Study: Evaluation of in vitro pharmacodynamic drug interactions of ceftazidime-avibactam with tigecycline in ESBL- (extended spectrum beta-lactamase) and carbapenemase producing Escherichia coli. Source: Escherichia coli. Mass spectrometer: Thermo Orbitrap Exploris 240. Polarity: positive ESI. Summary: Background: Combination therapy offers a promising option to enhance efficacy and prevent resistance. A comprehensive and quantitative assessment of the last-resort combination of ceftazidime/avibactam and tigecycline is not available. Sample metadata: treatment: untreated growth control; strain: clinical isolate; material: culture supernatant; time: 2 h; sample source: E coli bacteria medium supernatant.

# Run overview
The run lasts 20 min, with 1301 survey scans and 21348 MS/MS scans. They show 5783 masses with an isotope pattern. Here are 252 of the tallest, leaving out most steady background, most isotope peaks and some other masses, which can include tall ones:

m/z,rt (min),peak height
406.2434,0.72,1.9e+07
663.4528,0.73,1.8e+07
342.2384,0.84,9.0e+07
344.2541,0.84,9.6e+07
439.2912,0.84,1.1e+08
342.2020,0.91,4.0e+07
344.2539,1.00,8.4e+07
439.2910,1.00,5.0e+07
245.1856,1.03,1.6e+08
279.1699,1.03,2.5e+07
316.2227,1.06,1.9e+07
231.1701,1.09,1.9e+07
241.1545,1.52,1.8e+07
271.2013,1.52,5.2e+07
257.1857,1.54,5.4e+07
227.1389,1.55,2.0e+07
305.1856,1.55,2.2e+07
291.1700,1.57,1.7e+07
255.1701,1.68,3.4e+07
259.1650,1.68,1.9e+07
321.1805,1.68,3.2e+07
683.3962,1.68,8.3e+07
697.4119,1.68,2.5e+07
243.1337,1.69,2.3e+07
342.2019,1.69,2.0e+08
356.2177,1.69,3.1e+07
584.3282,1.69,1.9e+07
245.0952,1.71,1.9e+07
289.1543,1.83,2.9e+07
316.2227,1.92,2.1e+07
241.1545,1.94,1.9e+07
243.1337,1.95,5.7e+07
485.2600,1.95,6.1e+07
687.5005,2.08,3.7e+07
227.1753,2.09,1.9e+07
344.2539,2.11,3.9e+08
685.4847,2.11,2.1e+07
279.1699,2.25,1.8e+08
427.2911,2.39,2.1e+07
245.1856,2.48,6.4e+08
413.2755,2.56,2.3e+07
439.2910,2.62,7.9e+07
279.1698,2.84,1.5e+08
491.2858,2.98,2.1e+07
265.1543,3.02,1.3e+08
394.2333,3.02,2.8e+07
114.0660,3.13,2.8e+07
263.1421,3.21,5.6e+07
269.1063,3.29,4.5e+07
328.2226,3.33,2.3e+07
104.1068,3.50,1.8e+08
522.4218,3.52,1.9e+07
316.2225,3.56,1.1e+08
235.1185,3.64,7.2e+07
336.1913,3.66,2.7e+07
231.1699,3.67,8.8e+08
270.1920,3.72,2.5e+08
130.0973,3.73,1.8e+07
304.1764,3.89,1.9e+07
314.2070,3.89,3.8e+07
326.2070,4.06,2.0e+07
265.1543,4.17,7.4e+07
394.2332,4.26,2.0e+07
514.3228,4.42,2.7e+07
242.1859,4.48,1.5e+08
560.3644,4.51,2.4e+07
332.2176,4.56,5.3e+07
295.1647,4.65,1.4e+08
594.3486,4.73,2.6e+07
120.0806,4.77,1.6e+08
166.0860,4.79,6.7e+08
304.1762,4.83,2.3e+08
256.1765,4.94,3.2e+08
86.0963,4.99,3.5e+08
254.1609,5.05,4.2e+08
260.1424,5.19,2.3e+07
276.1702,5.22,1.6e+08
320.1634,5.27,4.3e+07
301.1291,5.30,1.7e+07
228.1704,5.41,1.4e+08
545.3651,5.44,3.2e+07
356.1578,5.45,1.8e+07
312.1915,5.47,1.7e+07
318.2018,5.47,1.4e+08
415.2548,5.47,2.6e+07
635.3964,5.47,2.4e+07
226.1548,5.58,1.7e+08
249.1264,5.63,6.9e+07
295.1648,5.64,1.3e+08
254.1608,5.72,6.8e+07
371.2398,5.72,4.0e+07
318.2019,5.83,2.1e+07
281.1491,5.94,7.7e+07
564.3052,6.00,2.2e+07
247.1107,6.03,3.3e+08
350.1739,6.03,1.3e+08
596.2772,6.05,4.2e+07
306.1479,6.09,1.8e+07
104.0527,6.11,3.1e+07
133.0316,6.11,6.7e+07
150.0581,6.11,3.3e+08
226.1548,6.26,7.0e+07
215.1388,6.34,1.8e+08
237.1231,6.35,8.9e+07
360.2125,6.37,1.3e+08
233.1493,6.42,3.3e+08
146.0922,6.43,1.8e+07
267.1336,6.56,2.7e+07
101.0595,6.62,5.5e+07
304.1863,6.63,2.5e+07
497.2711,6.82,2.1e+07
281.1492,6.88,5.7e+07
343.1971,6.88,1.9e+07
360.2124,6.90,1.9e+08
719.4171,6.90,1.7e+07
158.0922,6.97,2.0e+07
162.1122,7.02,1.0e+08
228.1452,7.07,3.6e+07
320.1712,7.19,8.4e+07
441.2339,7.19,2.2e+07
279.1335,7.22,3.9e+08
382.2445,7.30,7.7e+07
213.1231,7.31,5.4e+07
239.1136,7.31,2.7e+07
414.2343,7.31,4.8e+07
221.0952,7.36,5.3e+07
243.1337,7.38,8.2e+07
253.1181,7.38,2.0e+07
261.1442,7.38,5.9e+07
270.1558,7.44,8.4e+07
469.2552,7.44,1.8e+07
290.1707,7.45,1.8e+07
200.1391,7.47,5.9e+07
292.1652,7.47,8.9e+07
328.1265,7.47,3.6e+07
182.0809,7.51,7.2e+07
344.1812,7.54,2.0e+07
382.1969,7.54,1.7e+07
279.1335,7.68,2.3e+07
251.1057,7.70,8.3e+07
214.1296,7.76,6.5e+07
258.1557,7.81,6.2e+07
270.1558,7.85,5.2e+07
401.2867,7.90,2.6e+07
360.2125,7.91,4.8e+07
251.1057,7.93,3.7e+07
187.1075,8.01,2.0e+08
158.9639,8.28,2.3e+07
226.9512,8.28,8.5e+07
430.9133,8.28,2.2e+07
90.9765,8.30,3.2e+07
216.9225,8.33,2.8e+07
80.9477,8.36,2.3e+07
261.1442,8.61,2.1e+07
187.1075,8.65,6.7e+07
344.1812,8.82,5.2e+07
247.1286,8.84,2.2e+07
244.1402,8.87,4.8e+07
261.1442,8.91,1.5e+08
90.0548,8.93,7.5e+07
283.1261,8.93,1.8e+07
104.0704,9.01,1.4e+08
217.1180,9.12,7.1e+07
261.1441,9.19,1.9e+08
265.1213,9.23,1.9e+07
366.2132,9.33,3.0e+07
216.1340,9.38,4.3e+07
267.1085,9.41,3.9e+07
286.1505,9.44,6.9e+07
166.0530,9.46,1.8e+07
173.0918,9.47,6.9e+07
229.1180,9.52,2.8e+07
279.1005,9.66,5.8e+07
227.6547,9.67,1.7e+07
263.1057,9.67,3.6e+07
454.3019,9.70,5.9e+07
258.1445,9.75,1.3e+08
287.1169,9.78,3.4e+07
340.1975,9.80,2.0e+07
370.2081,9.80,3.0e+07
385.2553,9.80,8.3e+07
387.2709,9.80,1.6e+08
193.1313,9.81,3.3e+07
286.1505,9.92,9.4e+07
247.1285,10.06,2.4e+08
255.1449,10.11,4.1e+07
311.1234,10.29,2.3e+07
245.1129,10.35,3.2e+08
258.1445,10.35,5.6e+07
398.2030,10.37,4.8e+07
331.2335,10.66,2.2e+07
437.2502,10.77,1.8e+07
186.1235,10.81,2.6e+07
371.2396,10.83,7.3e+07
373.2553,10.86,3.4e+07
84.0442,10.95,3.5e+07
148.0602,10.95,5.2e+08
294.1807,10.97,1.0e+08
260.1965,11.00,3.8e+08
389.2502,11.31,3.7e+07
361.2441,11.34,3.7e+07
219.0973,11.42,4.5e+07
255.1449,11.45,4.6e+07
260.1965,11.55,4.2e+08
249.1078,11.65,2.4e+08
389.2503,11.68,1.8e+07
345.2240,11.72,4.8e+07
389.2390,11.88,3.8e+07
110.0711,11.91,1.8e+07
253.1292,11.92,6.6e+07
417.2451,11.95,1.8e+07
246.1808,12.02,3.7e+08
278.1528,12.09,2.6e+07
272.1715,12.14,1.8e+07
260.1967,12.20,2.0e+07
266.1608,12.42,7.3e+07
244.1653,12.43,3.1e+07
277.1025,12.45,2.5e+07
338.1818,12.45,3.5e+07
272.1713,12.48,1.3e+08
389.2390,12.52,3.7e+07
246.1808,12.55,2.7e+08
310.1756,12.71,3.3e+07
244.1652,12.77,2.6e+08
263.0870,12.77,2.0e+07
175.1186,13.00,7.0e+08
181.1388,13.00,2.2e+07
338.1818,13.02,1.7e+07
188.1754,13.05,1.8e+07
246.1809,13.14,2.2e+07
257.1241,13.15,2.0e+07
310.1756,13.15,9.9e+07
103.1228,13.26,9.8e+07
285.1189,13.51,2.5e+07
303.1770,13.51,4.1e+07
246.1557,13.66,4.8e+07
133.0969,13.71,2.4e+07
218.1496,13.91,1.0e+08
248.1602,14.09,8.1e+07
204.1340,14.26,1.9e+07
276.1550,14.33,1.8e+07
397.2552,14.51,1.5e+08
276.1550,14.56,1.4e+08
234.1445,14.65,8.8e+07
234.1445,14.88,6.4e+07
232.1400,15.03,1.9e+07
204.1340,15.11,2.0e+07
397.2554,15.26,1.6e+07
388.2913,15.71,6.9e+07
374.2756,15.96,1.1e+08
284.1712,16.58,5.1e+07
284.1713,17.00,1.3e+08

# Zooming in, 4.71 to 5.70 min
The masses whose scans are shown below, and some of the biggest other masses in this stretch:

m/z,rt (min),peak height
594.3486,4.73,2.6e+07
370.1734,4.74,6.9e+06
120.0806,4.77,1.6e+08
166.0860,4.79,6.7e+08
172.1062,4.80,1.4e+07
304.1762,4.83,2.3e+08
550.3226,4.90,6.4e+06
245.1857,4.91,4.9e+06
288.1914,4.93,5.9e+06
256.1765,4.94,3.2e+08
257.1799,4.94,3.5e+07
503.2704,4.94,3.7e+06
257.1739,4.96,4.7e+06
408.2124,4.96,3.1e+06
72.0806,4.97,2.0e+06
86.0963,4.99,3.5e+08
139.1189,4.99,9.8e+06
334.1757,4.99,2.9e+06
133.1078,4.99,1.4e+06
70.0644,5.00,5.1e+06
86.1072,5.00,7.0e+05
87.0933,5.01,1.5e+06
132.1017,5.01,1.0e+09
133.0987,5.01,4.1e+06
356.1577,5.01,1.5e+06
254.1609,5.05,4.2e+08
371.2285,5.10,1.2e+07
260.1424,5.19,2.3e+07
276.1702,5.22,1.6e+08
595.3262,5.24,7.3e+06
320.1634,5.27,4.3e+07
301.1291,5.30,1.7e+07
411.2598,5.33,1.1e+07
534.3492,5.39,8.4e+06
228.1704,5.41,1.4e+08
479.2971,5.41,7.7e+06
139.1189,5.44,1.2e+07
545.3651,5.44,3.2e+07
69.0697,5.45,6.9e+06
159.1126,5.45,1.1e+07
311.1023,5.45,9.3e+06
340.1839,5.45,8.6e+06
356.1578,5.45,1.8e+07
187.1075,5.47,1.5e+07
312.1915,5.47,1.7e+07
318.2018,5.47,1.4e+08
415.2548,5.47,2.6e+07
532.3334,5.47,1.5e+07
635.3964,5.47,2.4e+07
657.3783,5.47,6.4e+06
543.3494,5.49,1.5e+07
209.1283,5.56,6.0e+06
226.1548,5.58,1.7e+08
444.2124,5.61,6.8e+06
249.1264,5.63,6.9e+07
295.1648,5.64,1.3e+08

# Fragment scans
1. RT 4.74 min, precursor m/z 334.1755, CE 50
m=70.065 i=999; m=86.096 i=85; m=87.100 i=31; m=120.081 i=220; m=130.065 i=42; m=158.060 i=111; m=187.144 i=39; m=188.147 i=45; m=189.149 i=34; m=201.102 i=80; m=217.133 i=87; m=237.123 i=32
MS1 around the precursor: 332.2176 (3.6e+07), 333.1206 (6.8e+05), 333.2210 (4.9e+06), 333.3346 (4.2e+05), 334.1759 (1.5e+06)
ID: [M+H]+ of C17H23N3O4; a weak lead is Pro-Phe-Ala, CC(NC(=O)C(Cc1ccccc1)NC(=O)C1CCCN1)C(=O)O or something close to it. Confidence 0.68.
Peak assignments:
  70.065 C4H8N+
  86.096 C5H12N+
  120.081 C8H10N+
  130.065 C9H8N+
  158.060 C10H8NO+
  201.102 C12H13N2O+
  217.133 C13H17N2O+

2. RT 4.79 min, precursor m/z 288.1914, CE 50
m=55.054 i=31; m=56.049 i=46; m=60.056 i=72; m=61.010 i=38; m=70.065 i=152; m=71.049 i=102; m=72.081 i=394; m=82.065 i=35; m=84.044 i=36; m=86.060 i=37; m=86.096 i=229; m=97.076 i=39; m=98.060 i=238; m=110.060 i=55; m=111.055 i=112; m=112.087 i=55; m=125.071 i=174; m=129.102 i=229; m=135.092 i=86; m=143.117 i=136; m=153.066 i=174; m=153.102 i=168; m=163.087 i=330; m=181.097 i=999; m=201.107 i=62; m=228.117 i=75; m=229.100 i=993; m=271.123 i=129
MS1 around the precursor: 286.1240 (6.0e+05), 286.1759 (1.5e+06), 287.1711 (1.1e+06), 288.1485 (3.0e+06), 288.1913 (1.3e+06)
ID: Ion formula C13H26N3O4+; adduct and structure open. A better scan would help confirm this. The spectrum may be mixed.

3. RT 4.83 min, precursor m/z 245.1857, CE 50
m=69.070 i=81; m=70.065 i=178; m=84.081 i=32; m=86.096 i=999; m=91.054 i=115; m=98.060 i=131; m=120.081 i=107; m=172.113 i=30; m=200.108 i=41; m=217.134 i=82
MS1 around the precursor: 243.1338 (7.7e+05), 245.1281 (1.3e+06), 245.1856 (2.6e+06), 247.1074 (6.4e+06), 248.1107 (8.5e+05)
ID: [M+H]+ of C12H24N2O3; a weak lead is H-Leu-Ile-OH, CCC(C)C(NC(=O)C(N)CC(C)C)C(=O)O or something close to it. Confidence 0.55.
Peak assignments:
  69.070 C5H9+
  70.065 C4H8N+
  86.096 C5H12N+
  91.054 C7H7+
  98.060 C5H8NO+
  120.081 C8H10N+

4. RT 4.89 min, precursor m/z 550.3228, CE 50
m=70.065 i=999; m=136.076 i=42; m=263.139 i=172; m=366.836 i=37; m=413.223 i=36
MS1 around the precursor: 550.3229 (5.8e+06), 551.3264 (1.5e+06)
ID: Fragments with one fitting formula: 70.065 C4H8N+. Possible markers: 70.065 (proline immonium).

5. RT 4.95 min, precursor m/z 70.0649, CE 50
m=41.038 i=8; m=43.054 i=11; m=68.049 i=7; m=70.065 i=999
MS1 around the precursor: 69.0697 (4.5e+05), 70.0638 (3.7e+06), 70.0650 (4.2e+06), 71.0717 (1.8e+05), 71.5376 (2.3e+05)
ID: Ion formula C4H8N+; adduct and structure open. Confidence 0.99. The spectrum may be mixed.
Peak assignments:
  41.038 C3H5+ loss of CH3N
  43.054 C3H7+ loss of HCN
  70.065 precursor

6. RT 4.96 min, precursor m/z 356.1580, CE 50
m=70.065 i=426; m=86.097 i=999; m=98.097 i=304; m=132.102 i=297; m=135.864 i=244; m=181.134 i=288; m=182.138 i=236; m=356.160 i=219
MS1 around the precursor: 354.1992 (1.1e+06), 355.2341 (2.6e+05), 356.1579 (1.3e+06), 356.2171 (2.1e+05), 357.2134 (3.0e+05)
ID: This mass peaks at the same time as that of scan 1, and the two masses fit one molecule, C17H23N3O4, as [M+H]+ there and [M+Na]+ here. [M+Na]+ of C17H23N3O4; a weak lead is Pro-Phe-Ala, CC(NC(=O)C(Cc1ccccc1)NC(=O)C1CCCN1)C(=O)O or something close to it. This ion alone may not settle the call. Confidence 0.63.
Peak assignments:
  70.065 C4H8N+
  86.097 C5H12N+
  98.097 C6H12N+
  132.102 C6H14NO2+
  181.134 C10H17N2O+
  356.160 precursor

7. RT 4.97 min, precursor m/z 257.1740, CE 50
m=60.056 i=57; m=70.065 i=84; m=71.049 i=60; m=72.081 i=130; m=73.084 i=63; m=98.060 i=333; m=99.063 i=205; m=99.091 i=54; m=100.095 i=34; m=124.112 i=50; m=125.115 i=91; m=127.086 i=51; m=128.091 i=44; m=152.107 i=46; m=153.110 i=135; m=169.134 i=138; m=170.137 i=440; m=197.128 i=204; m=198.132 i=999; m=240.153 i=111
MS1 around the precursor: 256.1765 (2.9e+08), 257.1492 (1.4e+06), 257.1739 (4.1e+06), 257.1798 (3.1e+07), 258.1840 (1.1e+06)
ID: Fragments with one fitting formula: 99.091 C5H11N2+, 72.081 C4H10N+, 71.049 C4H7O+, 70.065 C4H8N+. The spectrum may be mixed.

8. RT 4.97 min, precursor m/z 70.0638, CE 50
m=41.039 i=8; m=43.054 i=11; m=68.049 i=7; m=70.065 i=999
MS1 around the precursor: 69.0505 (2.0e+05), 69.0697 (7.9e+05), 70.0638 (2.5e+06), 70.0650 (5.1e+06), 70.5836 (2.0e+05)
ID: Ion formula probably C4H8N+. Confidence 0.88.
Peak assignments:
  41.039 C3H5+ loss of CH3N
  43.054 C3H7+ loss of HCN
  70.065 precursor

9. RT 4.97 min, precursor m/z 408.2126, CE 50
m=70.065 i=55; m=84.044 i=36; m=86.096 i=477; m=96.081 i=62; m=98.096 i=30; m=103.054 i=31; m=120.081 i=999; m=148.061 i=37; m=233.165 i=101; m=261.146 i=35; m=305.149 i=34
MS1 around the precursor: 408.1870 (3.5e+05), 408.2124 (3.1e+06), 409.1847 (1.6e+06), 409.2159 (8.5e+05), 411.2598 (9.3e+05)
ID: Ion C20H30N3O6+, likely [M+H]+ of C20H29N3O6; structure open. Confidence 0.96. Class: Polypeptides.
Peak assignments:
  70.065 C4H8N+
  86.096 C5H12N+
  96.081 C6H10N+
  120.081 C8H10N+
  233.165 C14H21N2O+
Structure candidates for C20H29N3O6 [M+H]+, most likely first:
  Leu-Phe-Glu, CC(C)CC(N)C(=O)NC(Cc1ccccc1)C(=O)NC(CCC(=O)O)C(=O)O: 0.28
  Ile-Phe-Glu, CCC(C)C(N)C(=O)NC(Cc1ccccc1)C(=O)NC(CCC(=O)O)C(=O)O: 0.17
  something else: 0.55

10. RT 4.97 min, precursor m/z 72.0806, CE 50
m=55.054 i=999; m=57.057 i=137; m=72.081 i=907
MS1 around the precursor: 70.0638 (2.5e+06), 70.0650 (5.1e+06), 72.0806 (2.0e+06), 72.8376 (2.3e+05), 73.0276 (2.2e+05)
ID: Ion formula C4H10N+; adduct and structure open. Confidence 1.00.
Peak assignments:
  55.054 C4H7+ loss of NH3
  72.081 precursor

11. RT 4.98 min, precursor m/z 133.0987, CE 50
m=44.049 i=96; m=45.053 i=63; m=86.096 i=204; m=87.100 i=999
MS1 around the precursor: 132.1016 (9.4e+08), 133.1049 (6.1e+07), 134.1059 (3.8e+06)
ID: Fragments with one fitting formula: 86.096 C5H12N+, 44.049 C2H6N+. Possible markers: 86.096 (leucine or isoleucine immonium). The spectrum may be mixed.

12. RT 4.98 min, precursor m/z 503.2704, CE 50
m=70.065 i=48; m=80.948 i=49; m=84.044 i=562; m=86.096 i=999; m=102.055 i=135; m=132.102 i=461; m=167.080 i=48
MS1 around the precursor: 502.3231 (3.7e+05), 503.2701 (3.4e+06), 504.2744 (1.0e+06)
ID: Ion formula probably C22H39N4O9+. Confidence 0.74.
Peak assignments:
  70.065 C4H8N+
  84.044 C4H6NO+
  86.096 C5H12N+
  102.055 C4H8NO2+
  132.102 C6H14NO2+

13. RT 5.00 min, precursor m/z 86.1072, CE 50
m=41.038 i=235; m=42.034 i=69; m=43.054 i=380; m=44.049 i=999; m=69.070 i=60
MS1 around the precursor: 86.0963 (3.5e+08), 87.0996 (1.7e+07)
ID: Fragments with one fitting formula: 43.054 C3H7+. The spectrum may be mixed.

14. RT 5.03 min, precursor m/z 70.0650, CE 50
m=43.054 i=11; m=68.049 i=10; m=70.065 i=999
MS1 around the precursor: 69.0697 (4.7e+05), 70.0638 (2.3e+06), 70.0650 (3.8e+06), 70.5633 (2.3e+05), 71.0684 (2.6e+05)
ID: Ion formula C4H8N+; adduct and structure open. Confidence 0.99.
Peak assignments:
  43.054 C3H7+ loss of HCN
  70.065 precursor

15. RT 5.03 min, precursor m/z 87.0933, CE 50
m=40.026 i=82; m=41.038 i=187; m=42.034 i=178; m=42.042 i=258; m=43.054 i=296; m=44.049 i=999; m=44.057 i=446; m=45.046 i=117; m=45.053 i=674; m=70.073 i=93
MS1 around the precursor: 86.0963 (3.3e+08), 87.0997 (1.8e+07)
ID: The ion at 44.049 would be the monomer if this is a proton-bound dimer. Fragments with one fitting formula: 44.049 C2H6N+, 43.054 C3H7+, 42.034 C2H4N+, 41.038 C3H5+. The spectrum may be mixed.

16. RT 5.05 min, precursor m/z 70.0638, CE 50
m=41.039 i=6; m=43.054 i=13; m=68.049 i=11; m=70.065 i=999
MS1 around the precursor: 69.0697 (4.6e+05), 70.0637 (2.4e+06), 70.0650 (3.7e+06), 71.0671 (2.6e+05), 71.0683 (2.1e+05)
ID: Ion formula probably C4H8N+. Confidence 0.88.
Peak assignments:
  41.039 C3H5+ loss of CH3N
  43.054 C3H7+ loss of HCN
  70.065 precursor

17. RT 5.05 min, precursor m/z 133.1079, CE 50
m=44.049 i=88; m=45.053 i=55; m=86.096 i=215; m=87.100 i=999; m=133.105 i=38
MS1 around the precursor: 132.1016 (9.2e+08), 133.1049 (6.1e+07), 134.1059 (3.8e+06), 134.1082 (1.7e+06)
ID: Fragments with one fitting formula: 86.096 C5H12N+, 44.049 C2H6N+. Possible markers: 86.096 (leucine or isoleucine immonium).

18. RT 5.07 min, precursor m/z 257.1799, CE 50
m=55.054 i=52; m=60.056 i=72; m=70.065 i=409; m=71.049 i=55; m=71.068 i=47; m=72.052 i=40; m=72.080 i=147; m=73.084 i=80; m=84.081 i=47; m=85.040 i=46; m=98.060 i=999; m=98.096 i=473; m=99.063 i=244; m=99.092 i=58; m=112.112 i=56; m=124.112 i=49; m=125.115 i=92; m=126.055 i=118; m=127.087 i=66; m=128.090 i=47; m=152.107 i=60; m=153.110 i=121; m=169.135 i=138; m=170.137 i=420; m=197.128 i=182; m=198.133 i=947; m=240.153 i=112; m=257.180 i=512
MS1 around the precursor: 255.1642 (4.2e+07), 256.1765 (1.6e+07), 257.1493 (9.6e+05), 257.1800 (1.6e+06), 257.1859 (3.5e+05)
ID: Ion C11H22N5O2+, likely [M+H]+ of C11H21N5O2; structure open. The selected precursor is its M+1 isotope peak. Confidence 0.81. The spectrum may be mixed.

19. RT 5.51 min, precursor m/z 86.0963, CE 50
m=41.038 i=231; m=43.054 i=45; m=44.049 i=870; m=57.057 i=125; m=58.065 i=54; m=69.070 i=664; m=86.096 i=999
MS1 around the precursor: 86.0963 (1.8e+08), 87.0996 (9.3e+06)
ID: Ion formula C5H12N+; adduct and structure open. Confidence 1.00.
Peak assignments:
  41.038 C3H5+ loss of C2H7N
  43.054 C3H7+ loss of C2H5N
  44.049 C2H6N+ loss of C3H6
  58.065 C3H8N+ loss of C2H4
  69.070 C5H9+ loss of NH3
  86.096 precursor

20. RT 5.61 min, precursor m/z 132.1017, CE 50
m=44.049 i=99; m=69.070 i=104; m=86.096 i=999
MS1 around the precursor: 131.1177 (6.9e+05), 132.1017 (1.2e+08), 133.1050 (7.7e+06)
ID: Level 3: C6H13NO2 | [M+H]+ | Leucine or isomer | CC(C)CC(N)C(=O)O Could also be Norleucine (CCCCC(N)C(=O)O).
Peak assignments:
  44.049 C2H6N+ loss of C4H8O2
  69.070 C5H9+ loss of CH5NO2
  86.096 C5H12N+ loss of CH2O2

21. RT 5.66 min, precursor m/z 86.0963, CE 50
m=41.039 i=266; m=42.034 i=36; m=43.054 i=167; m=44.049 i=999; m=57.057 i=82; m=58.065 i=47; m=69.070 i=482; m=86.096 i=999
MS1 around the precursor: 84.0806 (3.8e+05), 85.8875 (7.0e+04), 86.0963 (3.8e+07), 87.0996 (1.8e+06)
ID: Appears at about the same time as scan 20, whose fragments include this mass, so it may be a piece formed before the scan. Going by this scan only: Ion formula C5H12N+; adduct and structure open. Confidence 1.00.
Peak assignments:
  41.039 C3H5+ loss of C2H7N
  43.054 C3H7+ loss of C2H5N
  44.049 C2H6N+ loss of C3H6
  58.065 C3H8N+ loss of C2H4
  69.070 C5H9+ loss of NH3
  86.096 precursor

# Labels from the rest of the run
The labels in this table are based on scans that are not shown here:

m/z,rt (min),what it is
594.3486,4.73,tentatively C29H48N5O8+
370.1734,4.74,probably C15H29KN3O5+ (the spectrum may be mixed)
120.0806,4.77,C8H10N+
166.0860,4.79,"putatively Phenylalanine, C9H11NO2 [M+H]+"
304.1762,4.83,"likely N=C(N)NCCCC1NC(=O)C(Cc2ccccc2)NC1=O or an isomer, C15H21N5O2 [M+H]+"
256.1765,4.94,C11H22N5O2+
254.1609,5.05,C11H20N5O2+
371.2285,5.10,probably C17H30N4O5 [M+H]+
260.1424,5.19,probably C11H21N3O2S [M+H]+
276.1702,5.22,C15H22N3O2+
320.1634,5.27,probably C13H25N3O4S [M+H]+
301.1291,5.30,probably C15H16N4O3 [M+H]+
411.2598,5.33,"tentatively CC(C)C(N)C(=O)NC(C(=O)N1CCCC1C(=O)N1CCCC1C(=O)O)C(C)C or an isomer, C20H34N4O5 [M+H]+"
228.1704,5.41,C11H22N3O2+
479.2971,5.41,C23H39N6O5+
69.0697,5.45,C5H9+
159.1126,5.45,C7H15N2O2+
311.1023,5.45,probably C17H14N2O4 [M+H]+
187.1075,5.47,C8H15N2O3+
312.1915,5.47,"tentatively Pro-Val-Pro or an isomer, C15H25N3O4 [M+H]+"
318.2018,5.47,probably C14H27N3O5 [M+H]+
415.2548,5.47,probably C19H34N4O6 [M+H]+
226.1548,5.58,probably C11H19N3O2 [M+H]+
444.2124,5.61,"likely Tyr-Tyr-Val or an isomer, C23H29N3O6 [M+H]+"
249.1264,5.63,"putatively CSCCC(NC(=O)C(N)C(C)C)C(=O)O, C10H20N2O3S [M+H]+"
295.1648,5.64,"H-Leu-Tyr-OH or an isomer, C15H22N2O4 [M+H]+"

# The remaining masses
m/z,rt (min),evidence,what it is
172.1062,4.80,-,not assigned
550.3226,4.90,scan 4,not assigned
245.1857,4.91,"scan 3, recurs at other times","tentatively H-Leu-Ile-OH or an isomer, C12H24N2O3 [M+H]+ (perhaps background, or a peak's tail)"
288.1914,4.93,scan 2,probably C13H26N3O4+ (the spectrum may be mixed)
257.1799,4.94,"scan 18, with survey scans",probably an isotope peak of 256.1765
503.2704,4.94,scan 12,tentatively C22H39N4O9+
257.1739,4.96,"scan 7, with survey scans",probably an isotope peak of 256.1765
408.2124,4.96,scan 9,probably C20H29N3O6 [M+H]+
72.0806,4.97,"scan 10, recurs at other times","C4H10N+ (perhaps background, or a peak's tail)"
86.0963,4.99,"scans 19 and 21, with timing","C5H12N+, probably an in-source fragment of the molecule that gives 132.1017 (tentatively Leucine or an isomer)"
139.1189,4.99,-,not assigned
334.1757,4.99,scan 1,"tentatively Pro-Phe-Ala or an isomer, C17H23N3O4 [M+H]+"
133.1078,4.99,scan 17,not assigned
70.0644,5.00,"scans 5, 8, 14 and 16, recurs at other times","C4H8N+ (the spectrum may be mixed) (perhaps background, or a peak's tail)"
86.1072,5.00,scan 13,not assigned
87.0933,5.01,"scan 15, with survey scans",probably an isotope peak of 86.0963
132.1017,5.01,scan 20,"tentatively Leucine or an isomer, C6H13NO2 [M+H]+"
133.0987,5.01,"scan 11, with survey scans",probably an isotope peak of 132.1017
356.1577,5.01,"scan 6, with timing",probably [M+Na]+ of the molecule that gives 334.1757 (tentatively Pro-Phe-Ala or an isomer)
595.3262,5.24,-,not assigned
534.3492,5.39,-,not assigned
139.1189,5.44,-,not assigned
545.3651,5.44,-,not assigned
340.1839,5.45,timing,probably [M+Na]+ of the molecule that gives 318.2018 (C14H27N3O5)
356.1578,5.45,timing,probably [M+K]+ of the molecule that gives 318.2018 (C14H27N3O5)
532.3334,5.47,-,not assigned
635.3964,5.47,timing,probably [2M+H]+ of the molecule that gives 318.2018 (C14H27N3O5)
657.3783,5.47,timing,probably [2M+Na]+ of the molecule that gives 318.2018 (C14H27N3O5)
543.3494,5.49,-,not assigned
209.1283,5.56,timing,probably [M+H-NH3]+ of the molecule that gives 226.1548 (C11H19N3O2)

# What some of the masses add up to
- At 4.99 min, 2 masses probably come from one molecule, tentatively Pro-Phe-Ala or an isomer (C17H23N3O4): 334.1757 [M+H]+ and 356.1577 [M+Na]+.
- At 5.01 min, 2 masses probably come from one molecule, tentatively Leucine or an isomer (C6H13NO2): 132.1017 [M+H]+ and 86.0963 fragment.
- At 5.47 min, 5 masses probably come from one molecule, C14H27N3O5: 318.2018 [M+H]+, 340.1839 [M+Na]+, 356.1578 [M+K]+, 635.3964 [2M+H]+ and 657.3783 [2M+Na]+.
- At 5.58 min, 2 masses probably come from one molecule, C11H19N3O2: 226.1548 [M+H]+ and 209.1283 [M+H-NH3]+.